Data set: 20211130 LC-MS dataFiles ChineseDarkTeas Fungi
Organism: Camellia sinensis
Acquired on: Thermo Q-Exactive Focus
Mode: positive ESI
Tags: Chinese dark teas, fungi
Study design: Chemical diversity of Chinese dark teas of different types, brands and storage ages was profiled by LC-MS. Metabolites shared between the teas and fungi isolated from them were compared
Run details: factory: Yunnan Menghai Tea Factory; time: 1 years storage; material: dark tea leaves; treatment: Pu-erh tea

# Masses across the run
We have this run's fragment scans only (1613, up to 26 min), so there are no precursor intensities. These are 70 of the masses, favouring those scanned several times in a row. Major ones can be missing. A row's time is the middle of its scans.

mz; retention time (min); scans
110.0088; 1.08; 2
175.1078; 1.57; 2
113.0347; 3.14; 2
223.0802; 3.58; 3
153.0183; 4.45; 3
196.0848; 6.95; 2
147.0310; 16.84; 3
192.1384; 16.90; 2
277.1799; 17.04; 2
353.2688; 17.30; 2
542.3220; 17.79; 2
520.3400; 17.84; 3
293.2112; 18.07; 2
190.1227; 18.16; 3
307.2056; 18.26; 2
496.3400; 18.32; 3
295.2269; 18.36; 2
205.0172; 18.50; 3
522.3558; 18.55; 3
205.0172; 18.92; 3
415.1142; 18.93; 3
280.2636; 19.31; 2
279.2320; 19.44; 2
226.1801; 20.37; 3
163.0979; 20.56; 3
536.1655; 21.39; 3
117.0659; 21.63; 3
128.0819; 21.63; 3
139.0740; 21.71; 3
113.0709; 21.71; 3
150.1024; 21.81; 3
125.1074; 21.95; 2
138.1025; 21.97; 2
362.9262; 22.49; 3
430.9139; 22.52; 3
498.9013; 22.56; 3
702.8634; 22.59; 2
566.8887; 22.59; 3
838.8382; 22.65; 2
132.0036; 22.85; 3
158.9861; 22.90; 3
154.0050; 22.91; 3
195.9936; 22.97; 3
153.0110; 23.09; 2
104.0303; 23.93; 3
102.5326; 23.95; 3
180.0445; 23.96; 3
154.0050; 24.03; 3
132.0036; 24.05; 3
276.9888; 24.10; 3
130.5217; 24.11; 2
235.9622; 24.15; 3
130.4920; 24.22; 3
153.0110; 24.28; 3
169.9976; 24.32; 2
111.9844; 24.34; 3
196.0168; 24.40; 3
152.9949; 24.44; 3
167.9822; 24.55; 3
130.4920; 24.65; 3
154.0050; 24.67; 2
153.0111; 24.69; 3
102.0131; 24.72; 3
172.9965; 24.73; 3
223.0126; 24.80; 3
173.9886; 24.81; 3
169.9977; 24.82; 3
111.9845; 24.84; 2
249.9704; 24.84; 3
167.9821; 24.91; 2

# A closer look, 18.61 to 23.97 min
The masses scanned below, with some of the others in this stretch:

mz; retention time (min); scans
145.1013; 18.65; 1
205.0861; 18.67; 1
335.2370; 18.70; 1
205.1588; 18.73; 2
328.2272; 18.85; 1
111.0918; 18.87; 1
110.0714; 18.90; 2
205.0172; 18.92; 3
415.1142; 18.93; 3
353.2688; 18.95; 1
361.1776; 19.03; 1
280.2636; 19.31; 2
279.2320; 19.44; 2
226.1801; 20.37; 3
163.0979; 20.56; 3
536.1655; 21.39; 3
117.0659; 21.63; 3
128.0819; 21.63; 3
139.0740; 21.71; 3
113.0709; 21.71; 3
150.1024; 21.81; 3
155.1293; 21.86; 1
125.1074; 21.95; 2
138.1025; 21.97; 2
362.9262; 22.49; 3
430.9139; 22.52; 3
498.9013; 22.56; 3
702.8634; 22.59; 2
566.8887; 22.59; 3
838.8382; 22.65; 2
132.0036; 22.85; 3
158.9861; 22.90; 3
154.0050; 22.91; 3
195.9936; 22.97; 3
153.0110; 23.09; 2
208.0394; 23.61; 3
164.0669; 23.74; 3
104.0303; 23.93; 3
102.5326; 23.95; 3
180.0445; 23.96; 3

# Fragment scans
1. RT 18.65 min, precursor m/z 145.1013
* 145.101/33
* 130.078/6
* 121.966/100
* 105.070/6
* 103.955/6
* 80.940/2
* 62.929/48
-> Ion formula probably C11H13+. Possibly formed in the source. Some main peaks are unassigned, so the spectrum may be mixed.

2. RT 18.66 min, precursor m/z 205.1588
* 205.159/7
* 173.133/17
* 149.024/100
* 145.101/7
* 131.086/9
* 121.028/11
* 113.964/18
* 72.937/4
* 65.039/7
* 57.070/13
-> The ion is C14H21O+. This scan alone may not settle the call. Some main peaks are unassigned, so the spectrum may be mixed.

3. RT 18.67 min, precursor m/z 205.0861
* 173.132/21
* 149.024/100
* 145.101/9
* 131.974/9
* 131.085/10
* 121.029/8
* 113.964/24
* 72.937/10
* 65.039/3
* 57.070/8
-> [M+H-H2O]+ of C12H14O4, probably Monobutyl phthalate, CCCCOC(=O)c1ccccc1C(=O)O. (p = 0.71). Class: Benzene and substituted derivatives.
Ranked candidates for C12H14O4 [M+H-H2O]+:
- 71% Monobutyl phthalate, CCCCOC(=O)c1ccccc1C(=O)O
- 29% not listed
Assigned peaks:
- 149.024: C8H5O3+ loss of C4H8
- 131.085: C10H11+ loss of C2H2O3
- 121.029: C7H5O2+ loss of C5H8O
- 57.070: C4H9+

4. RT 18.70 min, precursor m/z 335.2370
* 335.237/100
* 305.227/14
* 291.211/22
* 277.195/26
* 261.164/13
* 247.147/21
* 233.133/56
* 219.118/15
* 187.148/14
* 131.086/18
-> Ion formula probably C24H31O+. This scan alone may not settle the call. (p = 0.78).
Assigned peaks:
- 335.237: C24H31O+ (precursor)
- 305.227: C23H29+ loss of CH2O
- 291.211: C22H27+ loss of C2H4O
- 277.195: C21H25+ loss of C3H6O
- 261.164: C20H21+ loss of C4H10O
- 233.133: C18H17+
- 219.118: C17H15+
- 187.148: C14H19+
- 131.086: C10H11+

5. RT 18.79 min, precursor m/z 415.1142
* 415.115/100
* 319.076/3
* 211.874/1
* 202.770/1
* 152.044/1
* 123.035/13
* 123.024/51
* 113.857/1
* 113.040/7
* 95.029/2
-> Ion C26H17F2O3+, likely [M+H]+ of C26H16F2O3; structure open. (p = 0.80). Class: Benzene and substituted derivatives.
Ranked candidates for C26H16F2O3 [M+H]+:
- 49% O=C(c1ccc(F)cc1)c1ccc(Oc2ccc(C(=O)c3ccc(F)cc3)cc2)cc1
- 5% O=C(c1ccc(Oc2ccc(C(=O)c3cccc(F)c3)cc2)cc1)c1cccc(F)c1
- 46% not listed
Assigned peaks:
- 415.115: C26H17F2O3+ (precursor)
- 123.024: C7H4FO+
- 113.040: C6H6FO+

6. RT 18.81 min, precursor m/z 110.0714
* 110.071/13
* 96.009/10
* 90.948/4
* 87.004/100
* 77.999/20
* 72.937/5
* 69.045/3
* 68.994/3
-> Ion formula probably C5H8N3+. This scan alone may not settle the call. Some main peaks are unassigned, so the spectrum may be mixed.

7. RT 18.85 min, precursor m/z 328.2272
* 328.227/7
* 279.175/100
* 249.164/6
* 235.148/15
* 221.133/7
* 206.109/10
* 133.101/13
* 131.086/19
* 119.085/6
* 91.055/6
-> Ion C21H30NO2+, likely [M+NH4]+ of C21H26O2; structure open. (p = 0.81).
Assigned peaks:
- 328.227: C21H30NO2+ (precursor)
- 279.175: C20H23O+
- 249.164: C19H21+
- 235.148: C18H19+
- 133.101: C10H13+
- 131.086: C10H11+
- 119.085: C9H11+
- 91.055: C7H7+

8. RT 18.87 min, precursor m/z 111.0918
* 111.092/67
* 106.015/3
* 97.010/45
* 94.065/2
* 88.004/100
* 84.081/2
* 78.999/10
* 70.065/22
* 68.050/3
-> Ion formula probably C6H11N2+. This spectrum alone may not be enough to confirm it. Some main peaks are unassigned, so the spectrum may be mixed.

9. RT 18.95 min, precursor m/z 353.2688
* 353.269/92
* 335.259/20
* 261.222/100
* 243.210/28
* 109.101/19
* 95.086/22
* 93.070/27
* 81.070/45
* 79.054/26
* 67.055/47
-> Probably MG 18:3, C21H36O4, as [M+H]+. (p = 0.90).
Assigned peaks:
- 353.269: C21H37O4+ (precursor)
- 335.259: C21H35O3+ loss of H2O
- 261.222: C18H29O+ loss of C3H8O3
- 243.210: C18H27+
- 109.101: C8H13+
- 95.086: C7H11+
- 93.070: C7H9+
- 81.070: C6H9+
- 79.054: C6H7+
- 67.055: C5H7+

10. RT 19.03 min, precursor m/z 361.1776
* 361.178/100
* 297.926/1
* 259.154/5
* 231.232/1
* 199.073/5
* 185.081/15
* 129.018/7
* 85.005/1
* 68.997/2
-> Ranked ion formulas (unconfirmed): C17H30O6P+, score 0.74. The first would be C17H29O6P as [M+H]+. If C17H30O6P+: assigned ions: 199.073 C6H16O5P+, 85.005 H6O3P+, 68.997 C3HO2+.

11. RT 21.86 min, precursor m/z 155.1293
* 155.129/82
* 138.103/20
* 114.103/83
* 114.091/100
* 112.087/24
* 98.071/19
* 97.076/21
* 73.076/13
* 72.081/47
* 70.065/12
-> The ion is C7H15N4+. (p = 1.00).
Assigned peaks:
- 155.129: C7H15N4+ (precursor)
- 138.103: C7H12N3+ loss of NH3
- 114.103: C5H12N3+ loss of C2H3N
- 112.087: C5H10N3+ loss of C2H5N
- 98.071: C4H8N3+ loss of C3H7N
- 97.076: C5H9N2+ loss of C2H6N2
- 73.076: C3H9N2+ loss of C4H6N2
- 72.081: C4H10N+ loss of C3H5N3
- 70.065: C4H8N+ loss of C3H7N3

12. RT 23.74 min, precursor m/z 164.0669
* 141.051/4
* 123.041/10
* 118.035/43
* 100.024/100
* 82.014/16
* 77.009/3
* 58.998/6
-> Reads as magnesium adduct ion (MgC6H10N3O+). (p = 0.56)

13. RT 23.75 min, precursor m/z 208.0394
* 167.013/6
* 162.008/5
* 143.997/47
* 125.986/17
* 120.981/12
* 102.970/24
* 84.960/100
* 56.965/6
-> Reads as calcium adduct ion (CaC7H10N3O2+). (p = 0.80)

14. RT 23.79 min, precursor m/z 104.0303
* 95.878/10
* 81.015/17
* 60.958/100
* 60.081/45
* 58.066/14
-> No annotation.

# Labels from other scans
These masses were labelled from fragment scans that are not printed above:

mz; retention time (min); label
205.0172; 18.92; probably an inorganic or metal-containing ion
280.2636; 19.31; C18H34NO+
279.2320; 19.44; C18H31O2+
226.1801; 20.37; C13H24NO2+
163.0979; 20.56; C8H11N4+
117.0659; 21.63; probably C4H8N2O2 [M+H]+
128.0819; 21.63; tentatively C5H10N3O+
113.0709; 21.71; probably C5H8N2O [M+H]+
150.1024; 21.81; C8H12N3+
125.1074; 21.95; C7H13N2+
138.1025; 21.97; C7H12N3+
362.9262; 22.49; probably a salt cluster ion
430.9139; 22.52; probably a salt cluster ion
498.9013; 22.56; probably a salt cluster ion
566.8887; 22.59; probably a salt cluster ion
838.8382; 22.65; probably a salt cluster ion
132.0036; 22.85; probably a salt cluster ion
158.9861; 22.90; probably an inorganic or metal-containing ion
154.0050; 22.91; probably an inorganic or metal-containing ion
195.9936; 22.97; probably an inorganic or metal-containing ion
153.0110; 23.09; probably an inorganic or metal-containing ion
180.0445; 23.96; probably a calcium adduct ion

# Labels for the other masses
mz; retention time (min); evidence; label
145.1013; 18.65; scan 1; tentatively C11H13+ (the spectrum may be mixed)
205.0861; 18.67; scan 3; likely Monobutyl phthalate, C12H14O4 [M+H-H2O]+, usually a lab contaminant
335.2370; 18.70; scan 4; tentatively C24H31O+
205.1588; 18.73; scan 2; probably C14H21O+ (the spectrum may be mixed)
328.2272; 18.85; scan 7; probably C21H26O2 [M+NH4]+
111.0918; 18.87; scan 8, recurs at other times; tentatively C6H11N2+ (the spectrum may be mixed) (perhaps background, or a peak's tail)
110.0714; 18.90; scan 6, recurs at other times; tentatively C5H8N3+ (the spectrum may be mixed) (perhaps background, or a peak's tail)
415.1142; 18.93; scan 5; probably C26H16F2O3 [M+H]+
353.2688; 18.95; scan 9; likely MG 18:3, C21H36O4 [M+H]+
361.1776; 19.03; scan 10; unknown
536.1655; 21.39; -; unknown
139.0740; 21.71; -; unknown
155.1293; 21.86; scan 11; C7H15N4+
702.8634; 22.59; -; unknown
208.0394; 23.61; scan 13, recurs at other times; probably a calcium adduct ion (perhaps background, or a peak's tail)
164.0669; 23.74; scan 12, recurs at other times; probably a magnesium adduct ion (perhaps background, or a peak's tail)
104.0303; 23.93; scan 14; unknown
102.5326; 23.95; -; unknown